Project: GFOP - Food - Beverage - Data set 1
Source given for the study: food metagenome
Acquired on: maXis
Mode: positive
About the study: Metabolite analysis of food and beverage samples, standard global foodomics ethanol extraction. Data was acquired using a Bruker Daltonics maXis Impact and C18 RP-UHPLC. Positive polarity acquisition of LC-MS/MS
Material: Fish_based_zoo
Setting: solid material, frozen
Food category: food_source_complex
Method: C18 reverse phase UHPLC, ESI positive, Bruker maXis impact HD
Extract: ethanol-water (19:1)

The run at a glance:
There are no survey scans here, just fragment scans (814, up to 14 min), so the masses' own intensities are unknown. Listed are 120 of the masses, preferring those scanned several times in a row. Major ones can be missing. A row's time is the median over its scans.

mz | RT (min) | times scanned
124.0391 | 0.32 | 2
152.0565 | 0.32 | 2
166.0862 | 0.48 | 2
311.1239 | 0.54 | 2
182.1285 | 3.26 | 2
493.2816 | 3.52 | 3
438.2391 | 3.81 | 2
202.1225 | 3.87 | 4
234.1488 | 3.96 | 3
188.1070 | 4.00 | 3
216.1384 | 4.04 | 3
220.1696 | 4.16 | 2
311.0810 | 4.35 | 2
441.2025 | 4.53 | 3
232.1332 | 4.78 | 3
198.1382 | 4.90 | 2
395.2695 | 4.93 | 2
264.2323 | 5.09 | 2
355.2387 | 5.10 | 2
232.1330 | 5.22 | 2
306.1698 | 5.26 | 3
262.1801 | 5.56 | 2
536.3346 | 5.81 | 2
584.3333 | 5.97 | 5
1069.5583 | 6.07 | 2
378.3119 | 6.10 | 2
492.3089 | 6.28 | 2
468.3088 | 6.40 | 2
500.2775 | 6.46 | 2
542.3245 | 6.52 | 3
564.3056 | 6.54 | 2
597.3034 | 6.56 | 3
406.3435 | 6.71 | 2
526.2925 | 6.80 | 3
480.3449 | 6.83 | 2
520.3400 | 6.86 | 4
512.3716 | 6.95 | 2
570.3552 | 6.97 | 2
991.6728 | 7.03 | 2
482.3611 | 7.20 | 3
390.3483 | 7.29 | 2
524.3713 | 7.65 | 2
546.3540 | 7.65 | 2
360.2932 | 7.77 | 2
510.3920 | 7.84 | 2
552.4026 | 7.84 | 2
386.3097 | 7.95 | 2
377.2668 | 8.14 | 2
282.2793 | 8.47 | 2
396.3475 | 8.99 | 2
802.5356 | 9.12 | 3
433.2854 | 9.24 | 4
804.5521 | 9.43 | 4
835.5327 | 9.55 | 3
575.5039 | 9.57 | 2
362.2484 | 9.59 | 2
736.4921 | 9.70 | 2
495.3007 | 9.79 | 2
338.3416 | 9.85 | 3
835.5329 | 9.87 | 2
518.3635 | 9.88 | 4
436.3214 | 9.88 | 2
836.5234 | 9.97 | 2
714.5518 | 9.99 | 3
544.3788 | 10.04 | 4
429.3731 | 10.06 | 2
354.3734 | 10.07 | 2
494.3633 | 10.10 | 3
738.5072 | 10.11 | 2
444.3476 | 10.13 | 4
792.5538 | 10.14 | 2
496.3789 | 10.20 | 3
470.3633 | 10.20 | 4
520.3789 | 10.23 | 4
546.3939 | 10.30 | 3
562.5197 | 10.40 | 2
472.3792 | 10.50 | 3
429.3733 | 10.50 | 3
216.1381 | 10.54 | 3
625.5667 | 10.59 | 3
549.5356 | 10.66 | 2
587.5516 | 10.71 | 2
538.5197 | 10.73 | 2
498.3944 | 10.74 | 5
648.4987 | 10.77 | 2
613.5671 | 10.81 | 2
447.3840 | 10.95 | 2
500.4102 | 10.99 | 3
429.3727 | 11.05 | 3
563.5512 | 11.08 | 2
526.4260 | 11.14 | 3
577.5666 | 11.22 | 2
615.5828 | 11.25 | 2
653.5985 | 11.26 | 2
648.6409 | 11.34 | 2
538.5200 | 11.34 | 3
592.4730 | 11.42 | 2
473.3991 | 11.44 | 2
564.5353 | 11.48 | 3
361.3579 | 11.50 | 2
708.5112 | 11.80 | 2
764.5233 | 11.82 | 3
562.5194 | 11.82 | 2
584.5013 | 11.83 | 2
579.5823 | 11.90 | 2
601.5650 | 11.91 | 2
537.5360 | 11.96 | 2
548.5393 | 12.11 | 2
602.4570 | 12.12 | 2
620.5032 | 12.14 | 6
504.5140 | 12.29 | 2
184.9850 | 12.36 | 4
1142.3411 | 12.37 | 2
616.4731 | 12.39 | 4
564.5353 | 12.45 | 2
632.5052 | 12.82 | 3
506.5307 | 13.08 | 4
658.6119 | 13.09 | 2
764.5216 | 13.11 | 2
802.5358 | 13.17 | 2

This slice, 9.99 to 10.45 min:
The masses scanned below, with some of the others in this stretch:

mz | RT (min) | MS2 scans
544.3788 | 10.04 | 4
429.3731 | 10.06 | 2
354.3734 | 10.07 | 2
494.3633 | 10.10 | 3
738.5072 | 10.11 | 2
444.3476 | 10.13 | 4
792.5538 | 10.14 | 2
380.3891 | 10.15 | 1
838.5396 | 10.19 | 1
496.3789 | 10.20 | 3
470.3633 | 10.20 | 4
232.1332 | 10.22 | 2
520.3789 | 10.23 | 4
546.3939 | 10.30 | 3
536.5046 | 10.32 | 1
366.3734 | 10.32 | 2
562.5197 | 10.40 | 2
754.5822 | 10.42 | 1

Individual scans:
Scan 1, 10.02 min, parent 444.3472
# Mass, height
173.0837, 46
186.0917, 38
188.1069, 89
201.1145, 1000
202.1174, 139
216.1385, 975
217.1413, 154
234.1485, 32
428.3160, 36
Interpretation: Candidate ion formulas, none certain: C28H46NO3+ 0.83. Top candidate: [M+H]+ of C28H45NO3. Under C28H46NO3+: peaks explained: 216.1385 C14H18NO+, 188.1069 C12H14NO+. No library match.

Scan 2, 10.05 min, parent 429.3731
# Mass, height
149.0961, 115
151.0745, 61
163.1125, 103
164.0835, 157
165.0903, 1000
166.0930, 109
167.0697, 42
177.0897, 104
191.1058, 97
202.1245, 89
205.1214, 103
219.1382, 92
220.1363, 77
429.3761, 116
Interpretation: Ion formula C29H49O2+; adduct and structure open. Estimated probability 0.99.
Peak assignments: 429.3761 C29H49O2+ precursor | 219.1382 C14H19O2+ | 205.1214 C13H17O2+ | 191.1058 C12H15O2+ | 165.0903 C10H13O2+ | 164.0835 C10H12O2+• | 163.1125 C11H15O+ | 151.0745 C9H11O2+ | 149.0961 C10H13O+

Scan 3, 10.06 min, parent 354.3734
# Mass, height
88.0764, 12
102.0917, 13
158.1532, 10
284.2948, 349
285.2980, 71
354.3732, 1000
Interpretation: Ion C23H48NO+, likely [M+H]+ of C23H47NO; structure open. Estimated probability 1.00. Class: Fatty Acyls.
Peak assignments: 354.3732 C23H48NO+ precursor | 284.2948 C18H38NO+

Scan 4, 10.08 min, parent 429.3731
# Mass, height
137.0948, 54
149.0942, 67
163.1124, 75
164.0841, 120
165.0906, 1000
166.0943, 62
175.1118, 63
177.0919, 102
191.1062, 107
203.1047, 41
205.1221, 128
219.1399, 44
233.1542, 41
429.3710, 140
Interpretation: Ion C29H49O2+, likely [M+H]+ of C29H48O2; structure open. Estimated probability 0.73. Class: Prenol lipids.
Peak assignments: 429.3710 C29H49O2+ precursor | 233.1542 C15H21O2+ | 205.1221 C13H17O2+ | 191.1062 C12H15O2+ | 175.1118 C12H15O+ | 165.0906 C10H13O2+ | 163.1124 C11H15O+

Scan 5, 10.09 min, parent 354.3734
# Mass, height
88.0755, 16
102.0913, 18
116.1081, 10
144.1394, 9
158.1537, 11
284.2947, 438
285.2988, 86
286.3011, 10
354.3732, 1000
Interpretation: Ion C23H48NO+, likely [M+H]+ of C23H47NO; structure open. Estimated probability 1.00. Class: Fatty Acyls.
Peak assignments: 354.3732 C23H48NO+ precursor | 284.2947 C18H38NO+ | 102.0913 C5H12NO+

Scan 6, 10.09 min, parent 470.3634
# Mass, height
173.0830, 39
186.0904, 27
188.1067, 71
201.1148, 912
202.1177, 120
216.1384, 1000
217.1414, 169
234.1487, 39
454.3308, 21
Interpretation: Tentative composition C30H48NO3+. Estimated probability 0.69.
Peak assignments: 216.1384 C14H18NO+ | 201.1148 C13H15NO+• | 188.1067 C12H14NO+

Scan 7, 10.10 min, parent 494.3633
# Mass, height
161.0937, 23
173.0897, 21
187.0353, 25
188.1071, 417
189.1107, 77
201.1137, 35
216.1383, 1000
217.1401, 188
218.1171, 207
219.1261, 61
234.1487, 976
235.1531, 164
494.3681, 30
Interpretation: Tentative composition C32H48NO3+. Estimated probability 0.62.
Peak assignments: 494.3681 C32H48NO3+ precursor | 234.1487 C14H20NO2+ | 218.1171 C13H16NO2+ | 216.1383 C14H18NO+ | 188.1071 C12H14NO+

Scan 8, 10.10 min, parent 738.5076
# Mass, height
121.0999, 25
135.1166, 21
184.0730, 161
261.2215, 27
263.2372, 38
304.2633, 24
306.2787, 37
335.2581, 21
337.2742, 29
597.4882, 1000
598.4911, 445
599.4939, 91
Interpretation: Ion formula C41H73NO8P+; adduct and structure open. Estimated probability 1.00. Class: Glycerophospholipids.
Peak assignments: 597.4882 C39H65O4+ | 184.0730 C5H15NO4P+

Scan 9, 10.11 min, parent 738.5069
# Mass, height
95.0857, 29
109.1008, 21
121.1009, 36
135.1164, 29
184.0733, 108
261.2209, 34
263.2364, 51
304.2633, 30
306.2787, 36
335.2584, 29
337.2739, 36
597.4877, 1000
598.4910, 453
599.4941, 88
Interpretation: Ion formula C41H73NO8P+; adduct and structure open. Estimated probability 1.00. Class: Glycerophospholipids.
Peak assignments: 597.4877 C39H65O4+ | 263.2364 C18H31O+ | 184.0733 C5H15NO4P+

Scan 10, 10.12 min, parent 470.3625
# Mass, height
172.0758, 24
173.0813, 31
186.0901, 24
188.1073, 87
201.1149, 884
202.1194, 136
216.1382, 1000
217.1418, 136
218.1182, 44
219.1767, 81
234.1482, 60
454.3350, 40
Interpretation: Tentative composition C30H48NO3+. Estimated probability 0.69.
Peak assignments: 234.1482 C14H20NO2+ | 218.1182 C13H16NO2+ | 216.1382 C14H18NO+ | 201.1149 C13H15NO+• | 188.1073 C12H14NO+

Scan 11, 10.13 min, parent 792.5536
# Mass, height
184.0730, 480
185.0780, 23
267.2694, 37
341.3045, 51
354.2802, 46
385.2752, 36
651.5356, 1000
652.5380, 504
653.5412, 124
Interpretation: Ion formula C45H79NO8P+; adduct and structure open. Estimated probability 1.00. Class: Glycerophospholipids.
Peak assignments: 651.5356 C43H71O4+ | 354.2802 C24H36NO+ | 341.3045 C21H41O3+ | 184.0730 C5H15NO4P+

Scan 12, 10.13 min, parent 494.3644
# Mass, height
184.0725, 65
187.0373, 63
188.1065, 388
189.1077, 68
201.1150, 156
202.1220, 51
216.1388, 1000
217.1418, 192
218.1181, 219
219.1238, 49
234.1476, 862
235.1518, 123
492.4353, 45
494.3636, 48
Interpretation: Tentative composition C32H48NO3+. Estimated probability 0.62.
Peak assignments: 494.3636 C32H48NO3+ precursor | 218.1181 C13H16NO2+ | 216.1388 C14H18NO+ | 202.1220 C13H16NO+ | 201.1150 C13H15NO+• | 188.1065 C12H14NO+

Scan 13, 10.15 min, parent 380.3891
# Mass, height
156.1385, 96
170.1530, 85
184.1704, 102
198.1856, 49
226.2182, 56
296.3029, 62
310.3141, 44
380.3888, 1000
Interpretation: Ion C25H50NO+, likely [M+H]+ of C25H49NO; structure open. Estimated probability 0.89.
Peak assignments: 380.3888 C25H50NO+ precursor | 198.1856 C12H24NO+ | 184.1704 C11H22NO+ | 170.1530 C10H20NO+ | 156.1385 C9H18NO+
Candidates for C25H49NO [M+H]+, with the chance of each: N-[(Z)-octadec-9-enyl]heptanamide, CCCCCCCCC=CCCCCCCCCNC(=O)CCCCCC, p=0.15 | N-butylhenicos-9-enamide, CCCCCCCCCCCC=CCCCCCCCC(=O)NCCCC, p=0.09 | amylamine-C20:1, CCCCCCCCC=CCCCCCCCCCC(=O)NCCCCC, p=0.03 | N-propyldocos-13-enamide, CCCCCCCCC=CCCCCCCCCCCCC(=O)NCCC, p=0.03 | N-heptyloctadec-9-enamide, CCCCCCCCC=CCCCCCCCC(=O)NCCCCCCC, p=0.03 | not listed, p=0.67

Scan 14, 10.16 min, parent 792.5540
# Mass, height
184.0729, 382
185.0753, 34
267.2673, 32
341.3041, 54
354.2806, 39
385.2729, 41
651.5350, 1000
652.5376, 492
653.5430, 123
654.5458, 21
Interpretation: Ion formula C45H79NO8P+; adduct and structure open. Estimated probability 1.00. Class: Glycerophospholipids.
Peak assignments: 651.5350 C43H71O4+ | 385.2729 C25H37O3+ | 341.3041 C21H41O3+ | 184.0729 C5H15NO4P+

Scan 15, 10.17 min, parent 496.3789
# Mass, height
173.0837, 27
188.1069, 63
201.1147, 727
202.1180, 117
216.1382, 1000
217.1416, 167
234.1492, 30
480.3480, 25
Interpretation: Tentative composition C32H50NO3+. Estimated probability 0.81.
Peak assignments: 216.1382 C14H18NO+ | 201.1147 C13H15NO+• | 188.1069 C12H14NO+

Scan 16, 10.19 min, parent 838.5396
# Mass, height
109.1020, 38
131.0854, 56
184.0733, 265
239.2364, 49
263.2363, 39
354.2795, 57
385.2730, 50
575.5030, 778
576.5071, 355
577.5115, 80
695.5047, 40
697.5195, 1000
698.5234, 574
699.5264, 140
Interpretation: Ion formula C49H77NO8P+; adduct and structure open. Estimated probability 0.98. Class: Glycerophospholipids.
Peak assignments: 697.5195 C47H69O4+ | 575.5030 C37H67O4+ | 385.2730 C25H37O3+ | 354.2795 C24H36NO+ | 239.2364 C16H31O+ | 184.0733 C5H15NO4P+ | 131.0854 C10H11+

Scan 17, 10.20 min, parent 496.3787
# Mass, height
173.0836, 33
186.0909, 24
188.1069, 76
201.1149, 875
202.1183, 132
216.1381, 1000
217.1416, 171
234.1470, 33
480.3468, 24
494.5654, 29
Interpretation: Tentative composition C32H50NO3+. Estimated probability 0.81.
Peak assignments: 216.1381 C14H18NO+ | 201.1149 C13H15NO+• | 188.1069 C12H14NO+

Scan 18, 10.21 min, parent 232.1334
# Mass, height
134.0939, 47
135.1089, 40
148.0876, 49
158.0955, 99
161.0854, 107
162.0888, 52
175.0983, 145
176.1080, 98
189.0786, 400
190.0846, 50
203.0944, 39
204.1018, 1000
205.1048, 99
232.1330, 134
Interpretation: Ion C14H18NO2+, likely [M+H]+ of C14H17NO2; structure open. Estimated probability 0.71.
Peak assignments: 232.1330 C14H18NO2+ precursor | 204.1018 C12H14NO2+ | 189.0786 C11H11NO2+• | 175.0983 C11H13NO+• | 158.0955 C11H12N+
Candidates for C14H17NO2 [M+H]+, with the chance of each: 6-ethoxy-2,2,4-trimethylquinolin-8-one, CCOC1=CC(=O)C2=NC(C)(C)C=C(C)C2=C1, p=0.17 | not listed, p=0.83

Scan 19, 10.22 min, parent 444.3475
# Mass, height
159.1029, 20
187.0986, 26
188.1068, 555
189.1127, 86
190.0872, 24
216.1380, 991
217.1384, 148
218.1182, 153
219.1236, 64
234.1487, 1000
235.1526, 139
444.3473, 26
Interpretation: Tentative composition C28H46NO3+. Estimated probability 0.62.
Peak assignments: 444.3473 C28H46NO3+ precursor | 234.1487 C14H20NO2+ | 218.1182 C13H16NO2+ | 216.1380 C14H18NO+ | 188.1068 C12H14NO+

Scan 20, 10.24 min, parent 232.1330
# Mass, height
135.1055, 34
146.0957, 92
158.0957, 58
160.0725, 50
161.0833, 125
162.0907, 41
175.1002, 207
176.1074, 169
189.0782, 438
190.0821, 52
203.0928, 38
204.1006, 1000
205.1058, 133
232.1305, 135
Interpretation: Tentative composition C14H18NO2+. The call may need more than this one scan.

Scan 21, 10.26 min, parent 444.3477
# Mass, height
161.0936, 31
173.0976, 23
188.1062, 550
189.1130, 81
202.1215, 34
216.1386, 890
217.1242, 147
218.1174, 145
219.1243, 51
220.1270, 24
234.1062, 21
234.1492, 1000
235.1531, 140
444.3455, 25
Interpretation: Tentative composition C28H46NO3+. Estimated probability 0.62.
Peak assignments: 444.3455 C28H46NO3+ precursor | 234.1492 C14H20NO2+ | 218.1174 C13H16NO2+ | 216.1386 C14H18NO+ | 188.1062 C12H14NO+

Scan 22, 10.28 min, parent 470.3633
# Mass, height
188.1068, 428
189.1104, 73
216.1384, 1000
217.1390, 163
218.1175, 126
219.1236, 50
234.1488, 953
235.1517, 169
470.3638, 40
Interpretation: Tentative composition C30H48NO3+. This ion alone may not settle the call. Estimated probability 0.71.
Peak assignments: 470.3638 C30H48NO3+ precursor | 234.1488 C14H20NO2+ | 218.1175 C13H16NO2+ | 216.1384 C14H18NO+ | 188.1068 C12H14NO+

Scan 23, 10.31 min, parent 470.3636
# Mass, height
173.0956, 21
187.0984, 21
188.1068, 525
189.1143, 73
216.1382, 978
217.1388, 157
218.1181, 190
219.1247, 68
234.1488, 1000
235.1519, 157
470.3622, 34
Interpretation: Level 4: C30H47NO3 | [M+H]+.
Peak assignments: 470.3622 C30H48NO3+ precursor | 234.1488 C14H20NO2+ | 218.1181 C13H16NO2+ | 216.1382 C14H18NO+ | 188.1068 C12H14NO+

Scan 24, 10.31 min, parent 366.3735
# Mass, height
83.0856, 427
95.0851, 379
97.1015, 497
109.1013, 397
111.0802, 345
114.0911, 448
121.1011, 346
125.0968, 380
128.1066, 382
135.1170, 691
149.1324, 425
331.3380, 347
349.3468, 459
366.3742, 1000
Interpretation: Ion C24H48NO+, likely [M+H]+ of C24H47NO; structure open. Estimated probability 0.94. Class: Fatty Acyls.
Peak assignments: 366.3742 C24H48NO+ precursor | 349.3468 C24H45O+ | 149.1324 C11H17+ | 135.1170 C10H15+ | 128.1066 C7H14NO+ | 125.0968 C8H13O+ | 121.1011 C9H13+ | 114.0911 C6H12NO+ | 111.0802 C7H11O+ | 109.1013 C8H13+ | 97.1015 C7H13+ | 95.0851 C7H11+ | 83.0856 C6H11+

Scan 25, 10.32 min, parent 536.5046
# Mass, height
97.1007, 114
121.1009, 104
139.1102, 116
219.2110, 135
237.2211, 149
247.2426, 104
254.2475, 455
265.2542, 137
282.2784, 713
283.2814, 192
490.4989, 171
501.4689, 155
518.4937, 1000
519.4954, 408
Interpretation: A weak lead: Cer 34:2;O2, C34H65NO3, [M+H]+. Estimated probability 0.59.
Peak assignments: 518.4937 C34H64NO2+ | 490.4989 C33H64NO+ | 282.2784 C18H36NO+ | 254.2475 C16H32NO+ | 247.2426 C18H31+ | 237.2211 C16H29O+ | 219.2110 C16H27+ | 121.1009 C9H13+ | 97.1007 C7H13+

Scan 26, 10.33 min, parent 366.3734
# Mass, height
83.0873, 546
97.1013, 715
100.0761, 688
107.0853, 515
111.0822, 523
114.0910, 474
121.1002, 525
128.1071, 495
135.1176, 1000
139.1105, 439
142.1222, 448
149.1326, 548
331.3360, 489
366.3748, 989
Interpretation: A weak lead: FA 24:1 amide, C24H47NO, [M+H]+. Estimated probability 0.53.
Peak assignments: 366.3748 C24H48NO+ precursor | 331.3360 C24H43+ | 149.1326 C11H17+ | 142.1222 C8H16NO+ | 135.1176 C10H15+ | 128.1071 C7H14NO+ | 121.1002 C9H13+ | 114.0910 C6H12NO+ | 107.0853 C8H11+ | 100.0761 C5H10NO+ | 97.1013 C7H13+

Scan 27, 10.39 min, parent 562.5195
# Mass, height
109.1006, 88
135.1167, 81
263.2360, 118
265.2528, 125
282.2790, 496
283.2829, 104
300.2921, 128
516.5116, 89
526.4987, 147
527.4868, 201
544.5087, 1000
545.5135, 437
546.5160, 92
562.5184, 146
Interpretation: A weak lead: Cer 36:3;O2, C36H67NO3, [M+H]+. Estimated probability 0.52.
Peak assignments: 562.5184 C36H68NO3+ precursor | 544.5087 C36H66NO2+ | 526.4987 C36H64NO+ | 516.5116 C35H66NO+ | 282.2790 C18H36NO+ | 265.2528 C18H33O+ | 263.2360 C18H31O+ | 135.1167 C10H15+ | 109.1006 C8H13+

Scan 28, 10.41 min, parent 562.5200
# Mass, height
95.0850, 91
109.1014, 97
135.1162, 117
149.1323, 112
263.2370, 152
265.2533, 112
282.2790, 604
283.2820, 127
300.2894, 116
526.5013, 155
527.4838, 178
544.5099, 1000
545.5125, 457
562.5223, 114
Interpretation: A weak lead: Cer 36:3;O2, C36H67NO3, [M+H]+. Estimated probability 0.52.
Peak assignments: 562.5223 C36H68NO3+ precursor | 544.5099 C36H66NO2+ | 527.4838 C36H63O2+ | 300.2894 C18H38NO2+ | 282.2790 C18H36NO+ | 265.2533 C18H33O+ | 263.2370 C18H31O+ | 149.1323 C11H17+ | 135.1162 C10H15+ | 109.1014 C8H13+ | 95.0850 C7H11+

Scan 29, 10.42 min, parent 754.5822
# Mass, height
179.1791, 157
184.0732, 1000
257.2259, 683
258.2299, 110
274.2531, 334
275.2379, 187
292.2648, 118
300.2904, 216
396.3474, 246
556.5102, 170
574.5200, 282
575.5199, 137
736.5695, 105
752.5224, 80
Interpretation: Precursor loses H2O to 736.5695, C6H12O6 to 574.5200. No formula scored well. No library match.

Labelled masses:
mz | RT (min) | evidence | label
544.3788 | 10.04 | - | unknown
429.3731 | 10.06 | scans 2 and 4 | probably C29H48O2 [M+H]+
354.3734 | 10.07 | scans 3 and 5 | probably C23H47NO [M+H]+
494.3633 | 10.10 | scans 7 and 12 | tentatively C32H48NO3+
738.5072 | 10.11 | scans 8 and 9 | C41H73NO8P+
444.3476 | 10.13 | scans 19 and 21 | tentatively C28H46NO3+
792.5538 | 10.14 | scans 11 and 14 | C45H79NO8P+
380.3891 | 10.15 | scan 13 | probably C25H49NO [M+H]+
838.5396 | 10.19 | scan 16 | C49H77NO8P+
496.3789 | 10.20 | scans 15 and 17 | tentatively C32H50NO3+
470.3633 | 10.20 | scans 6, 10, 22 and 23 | probably C30H47NO3 [M+H]+
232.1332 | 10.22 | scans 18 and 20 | probably C14H17NO2 [M+H]+
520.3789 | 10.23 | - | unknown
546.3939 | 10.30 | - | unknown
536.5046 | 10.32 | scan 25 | tentatively Cer 34:2;O2, C34H65NO3 [M+H]+
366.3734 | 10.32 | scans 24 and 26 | tentatively FA 24:1 amide, C24H47NO [M+H]+, usually a lab contaminant
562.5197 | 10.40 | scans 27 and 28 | tentatively Cer 36:3;O2, C36H67NO3 [M+H]+
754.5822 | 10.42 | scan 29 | unknown